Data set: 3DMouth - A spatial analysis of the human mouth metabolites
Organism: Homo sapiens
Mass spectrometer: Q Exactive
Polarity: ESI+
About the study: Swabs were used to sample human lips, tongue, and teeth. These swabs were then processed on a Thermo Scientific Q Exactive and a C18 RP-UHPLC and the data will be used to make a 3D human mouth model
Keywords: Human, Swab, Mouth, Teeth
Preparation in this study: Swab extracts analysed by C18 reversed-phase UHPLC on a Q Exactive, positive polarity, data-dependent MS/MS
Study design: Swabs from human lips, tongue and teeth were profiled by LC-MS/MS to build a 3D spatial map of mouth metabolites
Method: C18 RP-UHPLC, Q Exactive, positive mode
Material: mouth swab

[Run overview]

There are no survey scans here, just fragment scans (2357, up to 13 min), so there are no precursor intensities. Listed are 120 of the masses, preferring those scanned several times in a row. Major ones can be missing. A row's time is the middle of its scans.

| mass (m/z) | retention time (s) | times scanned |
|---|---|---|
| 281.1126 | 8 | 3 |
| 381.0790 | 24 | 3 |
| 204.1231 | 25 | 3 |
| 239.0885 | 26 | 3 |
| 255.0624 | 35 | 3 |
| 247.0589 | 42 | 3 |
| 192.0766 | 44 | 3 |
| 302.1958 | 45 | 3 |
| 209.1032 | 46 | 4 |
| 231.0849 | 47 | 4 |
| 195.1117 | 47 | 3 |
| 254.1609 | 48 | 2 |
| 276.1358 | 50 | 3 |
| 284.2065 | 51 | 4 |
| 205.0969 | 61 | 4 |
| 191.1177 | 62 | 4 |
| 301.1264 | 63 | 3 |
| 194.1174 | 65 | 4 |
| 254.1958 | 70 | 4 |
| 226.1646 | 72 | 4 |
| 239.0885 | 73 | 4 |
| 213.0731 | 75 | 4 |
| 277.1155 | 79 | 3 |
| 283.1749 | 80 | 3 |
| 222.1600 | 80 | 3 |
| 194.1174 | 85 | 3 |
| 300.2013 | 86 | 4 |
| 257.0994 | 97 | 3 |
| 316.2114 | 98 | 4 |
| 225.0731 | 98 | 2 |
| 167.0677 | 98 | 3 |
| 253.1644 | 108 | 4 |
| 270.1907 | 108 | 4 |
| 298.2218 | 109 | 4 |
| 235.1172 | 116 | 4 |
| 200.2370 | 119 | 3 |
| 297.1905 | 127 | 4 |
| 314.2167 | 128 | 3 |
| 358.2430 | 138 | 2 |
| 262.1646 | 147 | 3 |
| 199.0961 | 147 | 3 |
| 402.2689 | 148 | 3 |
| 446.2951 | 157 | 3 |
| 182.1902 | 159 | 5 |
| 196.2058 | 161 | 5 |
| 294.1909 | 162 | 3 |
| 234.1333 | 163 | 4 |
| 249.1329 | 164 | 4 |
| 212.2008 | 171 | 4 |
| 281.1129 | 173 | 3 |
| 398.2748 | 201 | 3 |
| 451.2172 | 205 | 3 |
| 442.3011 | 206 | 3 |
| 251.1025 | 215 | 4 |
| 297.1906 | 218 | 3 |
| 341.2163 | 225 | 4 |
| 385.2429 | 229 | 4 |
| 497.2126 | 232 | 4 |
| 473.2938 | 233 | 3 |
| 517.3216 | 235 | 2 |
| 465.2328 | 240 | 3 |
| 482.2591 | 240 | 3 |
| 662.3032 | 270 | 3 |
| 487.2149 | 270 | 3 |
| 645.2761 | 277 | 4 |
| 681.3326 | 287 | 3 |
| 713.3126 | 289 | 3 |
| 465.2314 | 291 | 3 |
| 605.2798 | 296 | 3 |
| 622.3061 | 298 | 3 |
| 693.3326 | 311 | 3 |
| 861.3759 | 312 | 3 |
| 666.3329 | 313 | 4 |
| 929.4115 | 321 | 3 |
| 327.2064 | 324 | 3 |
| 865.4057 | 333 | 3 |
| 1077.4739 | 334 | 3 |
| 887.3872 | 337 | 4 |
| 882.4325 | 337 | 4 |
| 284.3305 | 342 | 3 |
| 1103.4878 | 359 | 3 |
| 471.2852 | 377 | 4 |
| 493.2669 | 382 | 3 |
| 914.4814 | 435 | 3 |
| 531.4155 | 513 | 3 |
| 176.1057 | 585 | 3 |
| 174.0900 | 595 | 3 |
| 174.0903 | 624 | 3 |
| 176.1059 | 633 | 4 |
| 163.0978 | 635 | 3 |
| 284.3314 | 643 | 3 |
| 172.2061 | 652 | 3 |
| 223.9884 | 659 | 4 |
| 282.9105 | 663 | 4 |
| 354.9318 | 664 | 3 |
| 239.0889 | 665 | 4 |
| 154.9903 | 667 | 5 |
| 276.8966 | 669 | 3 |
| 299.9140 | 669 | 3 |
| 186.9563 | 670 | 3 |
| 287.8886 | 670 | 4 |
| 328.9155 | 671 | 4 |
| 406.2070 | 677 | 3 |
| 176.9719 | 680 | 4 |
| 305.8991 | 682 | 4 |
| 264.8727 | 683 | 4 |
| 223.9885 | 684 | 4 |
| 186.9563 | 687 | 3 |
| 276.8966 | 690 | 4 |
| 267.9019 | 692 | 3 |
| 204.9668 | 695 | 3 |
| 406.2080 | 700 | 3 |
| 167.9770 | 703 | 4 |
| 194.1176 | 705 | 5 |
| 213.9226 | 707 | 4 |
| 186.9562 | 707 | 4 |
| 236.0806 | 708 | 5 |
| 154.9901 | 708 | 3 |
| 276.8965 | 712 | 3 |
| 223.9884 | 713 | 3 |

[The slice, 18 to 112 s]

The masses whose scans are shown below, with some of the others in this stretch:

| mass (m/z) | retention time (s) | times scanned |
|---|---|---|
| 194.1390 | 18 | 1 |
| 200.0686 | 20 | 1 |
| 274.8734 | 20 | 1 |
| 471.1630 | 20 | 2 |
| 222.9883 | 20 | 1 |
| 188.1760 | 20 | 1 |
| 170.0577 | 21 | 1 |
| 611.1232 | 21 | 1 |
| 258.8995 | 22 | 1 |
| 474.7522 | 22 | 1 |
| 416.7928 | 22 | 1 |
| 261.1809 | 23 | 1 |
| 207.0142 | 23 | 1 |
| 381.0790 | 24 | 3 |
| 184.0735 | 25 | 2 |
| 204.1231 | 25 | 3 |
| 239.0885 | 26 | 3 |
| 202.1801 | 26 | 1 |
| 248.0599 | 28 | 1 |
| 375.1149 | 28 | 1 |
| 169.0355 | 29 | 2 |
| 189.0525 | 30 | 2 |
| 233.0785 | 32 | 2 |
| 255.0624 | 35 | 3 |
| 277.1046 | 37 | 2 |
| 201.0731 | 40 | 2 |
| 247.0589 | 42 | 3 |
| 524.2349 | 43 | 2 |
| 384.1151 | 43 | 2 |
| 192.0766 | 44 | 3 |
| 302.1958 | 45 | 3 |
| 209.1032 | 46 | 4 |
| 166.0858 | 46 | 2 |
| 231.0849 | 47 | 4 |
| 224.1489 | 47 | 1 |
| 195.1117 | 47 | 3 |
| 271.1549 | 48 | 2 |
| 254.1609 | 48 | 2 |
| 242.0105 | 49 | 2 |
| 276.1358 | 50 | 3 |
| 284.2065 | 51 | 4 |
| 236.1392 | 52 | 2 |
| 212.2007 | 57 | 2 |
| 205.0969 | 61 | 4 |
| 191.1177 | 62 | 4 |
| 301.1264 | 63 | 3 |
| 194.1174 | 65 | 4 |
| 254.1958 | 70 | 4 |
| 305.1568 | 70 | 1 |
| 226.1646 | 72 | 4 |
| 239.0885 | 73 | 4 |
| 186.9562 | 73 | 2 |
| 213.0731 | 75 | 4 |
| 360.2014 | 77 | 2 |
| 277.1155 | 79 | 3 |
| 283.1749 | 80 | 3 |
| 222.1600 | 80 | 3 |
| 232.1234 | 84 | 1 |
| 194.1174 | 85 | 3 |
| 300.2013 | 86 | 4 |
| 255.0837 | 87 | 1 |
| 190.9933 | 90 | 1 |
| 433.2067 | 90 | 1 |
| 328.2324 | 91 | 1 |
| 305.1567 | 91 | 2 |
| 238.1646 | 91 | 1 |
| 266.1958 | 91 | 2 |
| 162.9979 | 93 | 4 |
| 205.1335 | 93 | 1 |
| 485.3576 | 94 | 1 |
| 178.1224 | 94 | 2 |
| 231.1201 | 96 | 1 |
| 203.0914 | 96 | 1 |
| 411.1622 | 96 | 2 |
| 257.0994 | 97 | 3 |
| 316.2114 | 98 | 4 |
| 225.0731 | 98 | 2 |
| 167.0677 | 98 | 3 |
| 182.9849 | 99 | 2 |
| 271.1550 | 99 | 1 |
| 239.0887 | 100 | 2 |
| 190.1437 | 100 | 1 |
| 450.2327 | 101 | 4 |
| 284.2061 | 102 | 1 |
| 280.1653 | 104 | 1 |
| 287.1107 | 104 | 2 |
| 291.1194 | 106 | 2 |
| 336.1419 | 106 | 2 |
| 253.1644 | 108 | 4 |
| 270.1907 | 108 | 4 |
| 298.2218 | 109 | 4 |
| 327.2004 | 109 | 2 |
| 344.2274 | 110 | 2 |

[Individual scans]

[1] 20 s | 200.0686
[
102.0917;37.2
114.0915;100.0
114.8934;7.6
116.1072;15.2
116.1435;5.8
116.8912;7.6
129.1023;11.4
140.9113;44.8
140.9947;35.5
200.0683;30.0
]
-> [M+K]+ of C7H15NO3, probably Carnitine, C[N+](C)(C)CC(O)CC(=O)O. Likely class: Organonitrogen compounds. This ion alone may not settle the call.
Annotated peaks: 200.0683 precursor; 140.9947 C4H6KO3+ (loss of C3H9N); 116.1072 C6H14NO+ (loss of CHKO2); 114.0915 C6H12NO+ (loss of CH3KO2); 102.0917 C5H12NO+ (loss of C2H3KO2)

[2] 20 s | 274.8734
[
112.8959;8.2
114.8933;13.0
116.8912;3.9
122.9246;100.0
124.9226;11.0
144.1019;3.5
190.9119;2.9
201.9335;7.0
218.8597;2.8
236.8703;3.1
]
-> Likely inorganic or metal-containing ion.

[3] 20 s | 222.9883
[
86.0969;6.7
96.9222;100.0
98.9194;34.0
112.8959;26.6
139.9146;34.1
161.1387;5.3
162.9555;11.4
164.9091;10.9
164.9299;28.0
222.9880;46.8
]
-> Likely inorganic or metal-containing ion.

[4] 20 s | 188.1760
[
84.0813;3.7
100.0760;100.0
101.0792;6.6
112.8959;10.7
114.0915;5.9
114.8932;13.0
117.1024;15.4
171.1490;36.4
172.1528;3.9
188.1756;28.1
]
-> [M+H]+ of C9H21N3O; probably N1-Acetylspermidine, CC(=O)NCCCNCCCCN or a near isomer. Likely class: Carboximidic acids and derivatives.
Annotated peaks: 188.1756 precursor; 171.1490 C9H19N2O+ (loss of NH3); 117.1024 C5H13N2O+ (loss of C4H9N); 114.0915 C6H12NO+ (loss of C3H10N2); 100.0760 C5H10NO+ (loss of C4H12N2)
Candidates for C9H21N3O [M+H]+, with the chance of each: N1-Acetylspermidine, CC(=O)NCCCNCCCCN: 0.38; N8-Acetylspermidine, CC(=O)NCCCCNCCCN: 0.04; not listed: 0.58

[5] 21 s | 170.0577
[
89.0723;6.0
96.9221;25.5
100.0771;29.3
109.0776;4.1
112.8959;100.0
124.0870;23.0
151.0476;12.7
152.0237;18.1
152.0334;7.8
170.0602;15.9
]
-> Best ion formula, uncertain: C9H9NNaO+. This ion alone may not settle the call. Much of the strong signal is not assigned to this ion.

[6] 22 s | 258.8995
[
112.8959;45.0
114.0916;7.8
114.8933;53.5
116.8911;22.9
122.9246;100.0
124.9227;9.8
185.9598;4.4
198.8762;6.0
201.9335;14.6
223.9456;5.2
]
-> Likely inorganic or metal-containing ion.

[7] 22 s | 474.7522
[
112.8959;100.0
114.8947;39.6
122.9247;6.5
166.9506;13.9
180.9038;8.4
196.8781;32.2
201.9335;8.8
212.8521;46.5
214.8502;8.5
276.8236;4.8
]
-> Likely inorganic or metal-containing ion.

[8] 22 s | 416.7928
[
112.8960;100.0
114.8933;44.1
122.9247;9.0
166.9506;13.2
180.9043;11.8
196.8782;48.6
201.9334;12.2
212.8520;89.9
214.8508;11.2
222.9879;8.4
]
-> Likely inorganic or metal-containing ion.

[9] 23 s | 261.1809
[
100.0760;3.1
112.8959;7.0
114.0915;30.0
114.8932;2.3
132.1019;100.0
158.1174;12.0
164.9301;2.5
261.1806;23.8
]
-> Best ion formula, uncertain: C12H25N2O4+.
Annotated peaks: 261.1806 precursor; 158.1174 C8H16NO2+; 132.1019 C6H14NO2+; 114.0915 C6H12NO+

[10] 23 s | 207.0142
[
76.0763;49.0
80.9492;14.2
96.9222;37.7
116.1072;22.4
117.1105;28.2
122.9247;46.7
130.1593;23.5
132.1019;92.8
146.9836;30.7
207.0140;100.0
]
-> Formula: undetermined. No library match.

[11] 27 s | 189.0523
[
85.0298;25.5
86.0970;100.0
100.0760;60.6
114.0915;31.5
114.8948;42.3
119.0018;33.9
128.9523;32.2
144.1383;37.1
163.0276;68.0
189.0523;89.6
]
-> By mass alone: 85.0298 C4H5O2+. Formula: undetermined. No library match.

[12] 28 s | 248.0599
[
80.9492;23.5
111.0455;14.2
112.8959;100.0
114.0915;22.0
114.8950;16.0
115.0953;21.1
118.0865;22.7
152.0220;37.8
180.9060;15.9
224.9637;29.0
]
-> By mass alone: 118.0865 C5H12NO2+. Formula: undetermined. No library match.

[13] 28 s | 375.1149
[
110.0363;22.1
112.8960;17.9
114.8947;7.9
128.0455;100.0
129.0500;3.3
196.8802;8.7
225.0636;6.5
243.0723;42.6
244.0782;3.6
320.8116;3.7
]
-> [M+H]+ of C13H18N4O9, probably Nc1c(C(=O)NC(CC(=O)O)C(=O)O)ncn1C1OC(CO)C(O)C1O. Likely class: Purine nucleosides.
Annotated peaks: 128.0455 C4H6N3O2+; 110.0363 C4H4N3O+
Candidates for C13H18N4O9 [M+H]+, with the chance of each: Nc1c(C(=O)NC(CC(=O)O)C(=O)O)ncn1C1OC(CO)C(O)C1O: 0.72; not listed: 0.28

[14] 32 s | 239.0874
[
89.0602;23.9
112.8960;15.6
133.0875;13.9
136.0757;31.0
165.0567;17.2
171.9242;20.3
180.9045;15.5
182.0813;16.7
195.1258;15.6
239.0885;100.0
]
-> The ion is C10H16NaO5+. This ion alone may not settle the call. Much of the strong signal is not assigned to this ion.

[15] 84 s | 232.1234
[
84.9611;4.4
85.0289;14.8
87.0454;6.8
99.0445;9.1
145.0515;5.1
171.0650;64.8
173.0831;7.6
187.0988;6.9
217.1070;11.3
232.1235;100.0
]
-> Best ion formula, uncertain: C9H20NaO5+. The selected precursor is its M+1 isotope peak.

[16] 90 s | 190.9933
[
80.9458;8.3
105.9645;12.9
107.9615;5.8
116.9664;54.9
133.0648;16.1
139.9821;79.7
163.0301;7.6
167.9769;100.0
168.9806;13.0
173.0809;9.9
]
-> Likely inorganic or metal-containing ion.

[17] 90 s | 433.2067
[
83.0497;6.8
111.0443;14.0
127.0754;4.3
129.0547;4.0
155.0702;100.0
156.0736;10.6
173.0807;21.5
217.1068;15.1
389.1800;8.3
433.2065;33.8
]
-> [M+H]+ of C20H32O10; best candidate, uncertain: 1,4,7,14,17,20-hexaoxacyclohexacosane-8,13,21,26-tetrone, O=C1CCCCC(=O)OCCOCCOC(=O)CCCCC(=O)OCCOCCO1. Likely class: Carboxylic acids and derivatives.
Annotated peaks: 433.2065 precursor; 389.1800 C18H29O9+ (loss of C2H4O); 217.1068 C10H17O5+; 129.0547 C6H9O3+; 127.0754 C7H11O2+; 111.0443 C6H7O2+; 83.0497 C5H7O+
Candidates for C20H32O10 [M+H]+, with the chance of each: 1,4,7,14,17,20-hexaoxacyclohexacosane-8,13,21,26-tetrone, O=C1CCCCC(=O)OCCOCCOC(=O)CCCCC(=O)OCCOCCO1: 0.67; not listed: 0.33

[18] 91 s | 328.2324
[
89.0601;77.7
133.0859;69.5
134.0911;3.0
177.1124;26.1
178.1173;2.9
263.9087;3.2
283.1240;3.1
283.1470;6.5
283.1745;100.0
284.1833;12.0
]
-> [M+NH4]+ of C14H30O7; best candidate, uncertain: CCOCCOCCOCCOCCOCCOCCO. Likely class: Organooxygen compounds.
Annotated peaks: 283.1745 C12H27O7+ (loss of C2H7N); 177.1124 C8H17O4+; 89.0601 C4H9O2+
Candidates for C14H30O7 [M+NH4]+, with the chance of each: CCOCCOCCOCCOCCOCCOCCO: 0.62; not listed: 0.38

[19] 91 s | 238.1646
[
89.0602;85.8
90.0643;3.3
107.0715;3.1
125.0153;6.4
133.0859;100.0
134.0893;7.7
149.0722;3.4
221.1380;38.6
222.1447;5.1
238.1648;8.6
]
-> [M+NH4]+ of C10H20O5; best candidate, uncertain: 15-Crown-5, C1COCCOCCOCCOCCO1. Likely class: Organooxygen compounds.
Annotated peaks: 238.1648 precursor; 221.1380 C10H21O5+ (loss of NH3); 89.0602 C4H9O2+
Candidates, with the chance of each: 15-Crown-5, C1COCCOCCOCCOCCO1 as [M+NH4]+: 0.59; 2-[2-[2-[2-(2-aminoethoxy)ethoxy]ethoxy]ethoxy]ethanol, NCCOCCOCCOCCOCCO as [M+H]+: 0.05; not listed: 0.36

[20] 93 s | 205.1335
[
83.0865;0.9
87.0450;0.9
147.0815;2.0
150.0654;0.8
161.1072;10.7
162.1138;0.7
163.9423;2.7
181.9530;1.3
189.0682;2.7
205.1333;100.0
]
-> Ion C12H17N2O+, likely [M+H]+ of C12H16N2O; structure open. This scan alone may not settle the call.
Annotated peaks: 205.1333 precursor; 161.1072 C10H13N2+ (loss of C2H4O); 147.0815 C10H11O+ (loss of C2H6N2); 83.0865 C6H11+

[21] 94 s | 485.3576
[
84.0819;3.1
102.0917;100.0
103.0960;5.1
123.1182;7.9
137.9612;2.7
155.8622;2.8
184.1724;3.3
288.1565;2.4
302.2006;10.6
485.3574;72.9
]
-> [M+H]+ of C26H48N2O6, probably CC1(C)CC(OC(=O)CCC(=O)OC2CC(C)(C)N(CCO)C(C)(C)C2)CC(C)(C)N1CCO. Likely class: Piperidines.
Annotated peaks: 485.3574 precursor; 302.2006 C15H28NO5+; 123.1182 C9H15+; 102.0917 C5H12NO+
Candidates for C26H48N2O6 [M+H]+, with the chance of each: CC1(C)CC(OC(=O)CCC(=O)OC2CC(C)(C)N(CCO)C(C)(C)C2)CC(C)(C)N1CCO: 0.72; CCON1C(C)(C)CC(OC(=O)CCC(=O)OC2CC(C)(C)N(OCC)C(C)(C)C2)CC1(C)C: 0.04; not listed: 0.24

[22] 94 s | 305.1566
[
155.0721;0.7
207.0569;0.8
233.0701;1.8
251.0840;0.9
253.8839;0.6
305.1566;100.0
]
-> Best ion formula, uncertain: C12H26NaO7+. This scan alone may not settle the call.

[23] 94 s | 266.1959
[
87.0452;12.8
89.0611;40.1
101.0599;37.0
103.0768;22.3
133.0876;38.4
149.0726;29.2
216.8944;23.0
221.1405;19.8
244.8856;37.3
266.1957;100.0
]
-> Neutral losses: C2H7N to 221.1405. By mass alone: 89.0611 C4H9O2+. Formula: undetermined. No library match.

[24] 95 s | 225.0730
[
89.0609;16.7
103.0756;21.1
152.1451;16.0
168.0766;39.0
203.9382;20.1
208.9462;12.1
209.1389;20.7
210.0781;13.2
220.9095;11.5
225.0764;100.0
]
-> Best ion formula, uncertain: C9H14NaO5+.

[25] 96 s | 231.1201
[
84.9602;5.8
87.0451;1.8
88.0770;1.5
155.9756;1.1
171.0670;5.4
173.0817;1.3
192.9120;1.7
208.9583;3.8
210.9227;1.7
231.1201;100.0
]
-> Best ion formula, uncertain: C9H20NaO5+. This scan alone may not settle the call.

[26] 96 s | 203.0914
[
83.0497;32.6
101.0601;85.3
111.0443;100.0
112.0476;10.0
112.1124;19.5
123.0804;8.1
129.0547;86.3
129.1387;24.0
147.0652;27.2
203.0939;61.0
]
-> Ion C9H15O5+, likely [M+H]+ of C9H14O5; structure open.
Annotated peaks: 203.0939 precursor; 147.0652 C6H11O4+ (loss of C3H4O); 129.0547 C6H9O3+ (loss of C3H6O2); 123.0804 C8H11O+ (loss of CH4O4); 111.0443 C6H7O2+ (loss of C3H8O3); 101.0601 C5H9O2+; 83.0497 C5H7O+
Candidates, with the chance of each: 6-(2,3-dihydroxypropoxy)-6-oxohexanoic acid, O=C(O)CCCCC(=O)OCC(O)CO as [M+H-H2O]+: 0.09; 6-(oxiran-2-ylmethoxy)-6-oxohexanoic acid, O=C(O)CCCCC(=O)OCC1CO1 as [M+H]+: 0.03; O=C1CCCCC(=O)OCC(O)CO1 as [M+H]+ (in silico): 0.03; not listed: 0.85

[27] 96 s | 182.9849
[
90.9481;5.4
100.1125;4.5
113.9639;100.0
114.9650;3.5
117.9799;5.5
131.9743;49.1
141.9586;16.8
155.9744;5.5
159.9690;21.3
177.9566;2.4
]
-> Likely inorganic or metal-containing ion.

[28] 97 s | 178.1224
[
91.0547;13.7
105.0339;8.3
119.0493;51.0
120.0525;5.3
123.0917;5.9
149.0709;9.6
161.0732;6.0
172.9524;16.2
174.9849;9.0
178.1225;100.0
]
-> Best ion formula, uncertain: C11H16NO+.
Annotated peaks: 178.1225 precursor; 119.0493 C8H7O+ (loss of C3H9N); 105.0339 C7H5O+ (loss of C4H11N); 91.0547 C7H7+ (loss of C4H9NO)

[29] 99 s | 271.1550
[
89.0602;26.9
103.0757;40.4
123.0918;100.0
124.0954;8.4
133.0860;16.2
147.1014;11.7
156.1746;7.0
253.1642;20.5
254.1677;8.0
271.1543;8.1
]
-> Ion C15H19N4O+, likely [M+H]+ of C15H18N4O; structure open.
Annotated peaks: 271.1543 precursor; 123.0918 C7H11N2+
Candidates for C15H18N4O [M+H]+, with the chance of each: 1,3-bis(5-amino-2-methylphenyl)urea, Cc1ccc(N)cc1NC(=O)Nc1cc(N)ccc1C: 0.34; 1,3-bis(3-amino-4-methylphenyl)urea, Cc1ccc(NC(=O)Nc2ccc(C)c(N)c2)cc1N: 0.12; 1,3-bis(3-amino-2-methylphenyl)urea, Cc1c(N)cccc1NC(=O)Nc1cccc(N)c1C: 0.05; not listed: 0.49

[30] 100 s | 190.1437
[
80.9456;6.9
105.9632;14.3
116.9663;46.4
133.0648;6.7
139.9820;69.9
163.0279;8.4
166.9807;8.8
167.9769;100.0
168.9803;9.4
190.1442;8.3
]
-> Best ion formula, uncertain: C9H20NO3+. This spectrum alone may not be enough to confirm it. Much of the strong signal is not assigned to this ion.

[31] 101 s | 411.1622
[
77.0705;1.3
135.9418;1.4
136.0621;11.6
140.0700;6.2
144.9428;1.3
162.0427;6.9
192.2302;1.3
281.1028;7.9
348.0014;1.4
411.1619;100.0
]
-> Ion C16H23N6O7+, likely [M+H]+ of C16H22N6O7; structure open. This scan alone may not settle the call.
Annotated peaks: 411.1619 precursor; 162.0427 C6H4N5O+; 77.0705 C2H9N2O+

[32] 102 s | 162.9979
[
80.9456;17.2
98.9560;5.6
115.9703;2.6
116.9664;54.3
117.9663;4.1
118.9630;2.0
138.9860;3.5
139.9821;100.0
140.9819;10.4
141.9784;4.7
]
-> Likely inorganic or metal-containing ion.

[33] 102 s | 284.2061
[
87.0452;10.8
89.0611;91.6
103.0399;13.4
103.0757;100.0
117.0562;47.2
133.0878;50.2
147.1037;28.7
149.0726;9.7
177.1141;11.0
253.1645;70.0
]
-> Neutral losses: CH5N to 253.1645. Formula: undetermined. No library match.

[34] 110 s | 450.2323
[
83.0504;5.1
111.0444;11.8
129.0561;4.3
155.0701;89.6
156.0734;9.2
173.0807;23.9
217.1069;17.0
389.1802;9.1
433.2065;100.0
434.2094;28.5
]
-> [M+NH4]+ of C20H32O10, probably 1,4,7,14,17,20-hexaoxacyclohexacosane-8,13,21,26-tetrone, O=C1CCCCC(=O)OCCOCCOC(=O)CCCCC(=O)OCCOCCO1. Likely class: Carboxylic acids and derivatives.
Annotated peaks: 433.2065 C20H33O10+ (loss of NH3); 389.1802 C18H29O9+ (loss of C2H7NO); 217.1069 C10H17O5+; 129.0561 C6H9O3+; 111.0444 C6H7O2+; 83.0504 C5H7O+
Candidates for C20H32O10 [M+NH4]+, with the chance of each: 1,4,7,14,17,20-hexaoxacyclohexacosane-8,13,21,26-tetrone, O=C1CCCCC(=O)OCCOCCOC(=O)CCCCC(=O)OCCOCCO1: 0.74; not listed: 0.26

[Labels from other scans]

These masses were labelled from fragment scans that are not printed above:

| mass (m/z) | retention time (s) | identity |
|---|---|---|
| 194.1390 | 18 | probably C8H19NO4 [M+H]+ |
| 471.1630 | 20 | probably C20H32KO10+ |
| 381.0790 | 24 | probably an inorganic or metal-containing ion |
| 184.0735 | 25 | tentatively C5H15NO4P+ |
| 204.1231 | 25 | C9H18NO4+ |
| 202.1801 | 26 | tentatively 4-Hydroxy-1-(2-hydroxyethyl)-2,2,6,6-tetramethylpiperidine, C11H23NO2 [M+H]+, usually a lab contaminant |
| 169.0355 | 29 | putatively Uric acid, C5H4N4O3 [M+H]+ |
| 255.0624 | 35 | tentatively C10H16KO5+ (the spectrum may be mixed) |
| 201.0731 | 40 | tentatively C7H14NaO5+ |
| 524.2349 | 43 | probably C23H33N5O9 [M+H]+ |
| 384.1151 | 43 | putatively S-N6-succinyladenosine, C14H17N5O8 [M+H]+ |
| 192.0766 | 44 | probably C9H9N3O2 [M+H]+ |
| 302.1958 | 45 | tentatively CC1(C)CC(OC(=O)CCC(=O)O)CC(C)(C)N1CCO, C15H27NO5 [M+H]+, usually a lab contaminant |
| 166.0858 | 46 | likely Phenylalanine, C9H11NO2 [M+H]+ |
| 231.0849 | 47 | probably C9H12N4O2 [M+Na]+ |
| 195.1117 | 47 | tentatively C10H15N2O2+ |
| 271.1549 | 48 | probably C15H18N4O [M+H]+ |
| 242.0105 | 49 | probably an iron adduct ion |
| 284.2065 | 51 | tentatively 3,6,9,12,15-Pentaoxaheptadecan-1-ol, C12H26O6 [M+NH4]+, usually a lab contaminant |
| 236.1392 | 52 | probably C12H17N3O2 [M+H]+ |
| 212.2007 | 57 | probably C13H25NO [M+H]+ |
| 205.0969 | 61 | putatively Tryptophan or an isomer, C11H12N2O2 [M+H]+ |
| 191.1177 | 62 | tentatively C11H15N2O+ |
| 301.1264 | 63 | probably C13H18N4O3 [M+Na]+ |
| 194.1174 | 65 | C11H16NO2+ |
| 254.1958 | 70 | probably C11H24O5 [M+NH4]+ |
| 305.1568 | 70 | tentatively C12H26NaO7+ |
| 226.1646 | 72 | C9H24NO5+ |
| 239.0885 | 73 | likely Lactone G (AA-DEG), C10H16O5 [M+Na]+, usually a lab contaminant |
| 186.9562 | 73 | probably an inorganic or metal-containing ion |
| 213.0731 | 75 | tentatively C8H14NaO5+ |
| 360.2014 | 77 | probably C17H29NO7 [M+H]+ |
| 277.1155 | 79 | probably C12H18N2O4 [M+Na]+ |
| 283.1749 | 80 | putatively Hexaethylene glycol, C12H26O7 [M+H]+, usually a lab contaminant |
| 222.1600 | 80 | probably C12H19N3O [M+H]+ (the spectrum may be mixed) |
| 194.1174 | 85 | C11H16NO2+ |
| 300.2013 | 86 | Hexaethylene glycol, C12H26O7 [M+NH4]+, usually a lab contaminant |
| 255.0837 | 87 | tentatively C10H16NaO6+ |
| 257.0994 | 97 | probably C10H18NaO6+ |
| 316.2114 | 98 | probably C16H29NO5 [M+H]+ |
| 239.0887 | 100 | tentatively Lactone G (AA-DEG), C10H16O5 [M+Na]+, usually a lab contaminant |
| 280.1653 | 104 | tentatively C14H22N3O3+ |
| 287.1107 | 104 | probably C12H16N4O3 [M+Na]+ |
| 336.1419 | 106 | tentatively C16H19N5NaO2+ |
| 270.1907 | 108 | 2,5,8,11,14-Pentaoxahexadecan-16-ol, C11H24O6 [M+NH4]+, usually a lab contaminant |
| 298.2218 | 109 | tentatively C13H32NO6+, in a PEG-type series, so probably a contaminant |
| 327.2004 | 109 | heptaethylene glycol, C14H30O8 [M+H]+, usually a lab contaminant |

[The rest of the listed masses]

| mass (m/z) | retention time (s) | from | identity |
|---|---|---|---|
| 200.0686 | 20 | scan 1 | likely Carnitine, C7H15NO3 [M+K]+ |
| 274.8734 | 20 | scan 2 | probably an inorganic or metal-containing ion |
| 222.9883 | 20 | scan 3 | probably an inorganic or metal-containing ion |
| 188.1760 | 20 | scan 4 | likely N1-Acetylspermidine or an isomer, C9H21N3O [M+H]+ |
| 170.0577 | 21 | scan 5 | tentatively C9H9NNaO+ (the spectrum may be mixed) |
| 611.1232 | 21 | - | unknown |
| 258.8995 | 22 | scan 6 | probably an inorganic or metal-containing ion |
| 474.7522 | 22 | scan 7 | probably an inorganic or metal-containing ion |
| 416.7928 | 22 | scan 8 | probably an inorganic or metal-containing ion |
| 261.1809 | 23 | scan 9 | tentatively C12H25N2O4+ |
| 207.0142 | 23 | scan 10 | unknown |
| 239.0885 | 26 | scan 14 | probably C10H16NaO5+ (the spectrum may be mixed) |
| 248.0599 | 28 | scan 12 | unknown |
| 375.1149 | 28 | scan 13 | likely Nc1c(C(=O)NC(CC(=O)O)C(=O)O)ncn1C1OC(CO)C(O)C1O, C13H18N4O9 [M+H]+ |
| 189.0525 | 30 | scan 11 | unknown |
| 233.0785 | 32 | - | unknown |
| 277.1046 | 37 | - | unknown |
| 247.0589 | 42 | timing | probably [M+K]+ of the molecule that gives 231.0849 (C9H12N4O2) |
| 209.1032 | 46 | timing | probably [M+NH4]+ of the molecule that gives 192.0766 (C9H9N3O2) |
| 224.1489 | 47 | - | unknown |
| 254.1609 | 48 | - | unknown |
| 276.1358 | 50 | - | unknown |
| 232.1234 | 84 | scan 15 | perhaps an isotope peak of C9H20NaO5+ |
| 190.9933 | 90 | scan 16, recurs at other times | probably an inorganic or metal-containing ion (perhaps background, or a peak's tail) |
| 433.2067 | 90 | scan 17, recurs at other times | tentatively 1,4,7,14,17,20-hexaoxacyclohexacosane-8,13,21,26-tetrone, C20H32O10 [M+H]+, usually a lab contaminant (perhaps background, or a peak's tail) |
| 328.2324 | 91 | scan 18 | tentatively CCOCCOCCOCCOCCOCCOCCO, C14H30O7 [M+NH4]+, usually a lab contaminant |
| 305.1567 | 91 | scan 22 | tentatively C12H26NaO7+ |
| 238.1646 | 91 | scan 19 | tentatively 15-Crown-5, C10H20O5 [M+NH4]+, usually a lab contaminant |
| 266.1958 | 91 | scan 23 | unknown |
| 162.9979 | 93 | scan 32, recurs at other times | probably an inorganic or metal-containing ion (perhaps background, or a peak's tail) |
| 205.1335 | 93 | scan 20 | probably C12H16N2O [M+H]+ |
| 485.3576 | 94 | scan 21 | likely CC1(C)CC(OC(=O)CCC(=O)OC2CC(C)(C)N(CCO)C(C)(C)C2)CC(C)(C)N1CCO, C26H48N2O6 [M+H]+, usually a lab contaminant |
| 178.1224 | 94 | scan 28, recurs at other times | tentatively C11H16NO+ (perhaps background, or a peak's tail) |
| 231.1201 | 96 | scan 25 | tentatively C9H20NaO5+ |
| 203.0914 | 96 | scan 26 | probably C9H14O5 [M+H]+ |
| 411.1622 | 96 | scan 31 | probably C16H22N6O7 [M+H]+ |
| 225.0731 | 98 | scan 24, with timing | probably [M+Na]+ of the molecule that gives 203.0914 (C9H14O5) |
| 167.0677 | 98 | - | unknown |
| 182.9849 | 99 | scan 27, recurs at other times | probably an inorganic or metal-containing ion (perhaps background, or a peak's tail) |
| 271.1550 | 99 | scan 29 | probably C15H18N4O [M+H]+ |
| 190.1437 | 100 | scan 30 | tentatively C9H20NO3+ (the spectrum may be mixed) |
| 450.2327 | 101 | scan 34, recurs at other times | likely 1,4,7,14,17,20-hexaoxacyclohexacosane-8,13,21,26-tetrone, C20H32O10 [M+NH4]+, usually a lab contaminant (perhaps background, or a peak's tail) |
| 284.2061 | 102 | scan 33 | unknown |
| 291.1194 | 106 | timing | probably [M+K]+ of the molecule that gives 270.1907 (2,5,8,11,14-Pentaoxahexadecan-16-ol), usually a lab contaminant |
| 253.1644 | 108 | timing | probably [M+H]+ of the molecule that gives 270.1907 (2,5,8,11,14-Pentaoxahexadecan-16-ol), usually a lab contaminant |
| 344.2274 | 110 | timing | probably [M+NH4]+ of the molecule that gives 327.2004 (heptaethylene glycol), usually a lab contaminant |

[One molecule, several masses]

- At 44 s, 2 masses probably come from one molecule, C9H9N3O2: 192.0766 [M+H]+ and 209.1032 [M+NH4]+.
- At 47 s, 2 masses probably come from one molecule, C9H12N4O2: 231.0849 [M+Na]+ and 247.0589 [M+K]+.
- At 96 s, 2 masses probably come from one molecule, C9H14O5: 203.0914 [M+H]+ and 225.0731 [M+Na]+.
- At 108 s, 3 masses probably come from one molecule, 2,5,8,11,14-Pentaoxahexadecan-16-ol (C11H24O6), usually a lab contaminant: 270.1907 [M+NH4]+, 253.1644 [M+H]+ and 291.1194 [M+K]+.
- At 109 s, 2 masses probably come from one molecule, heptaethylene glycol (C14H30O8), usually a lab contaminant: 327.2004 [M+H]+ and 344.2274 [M+NH4]+.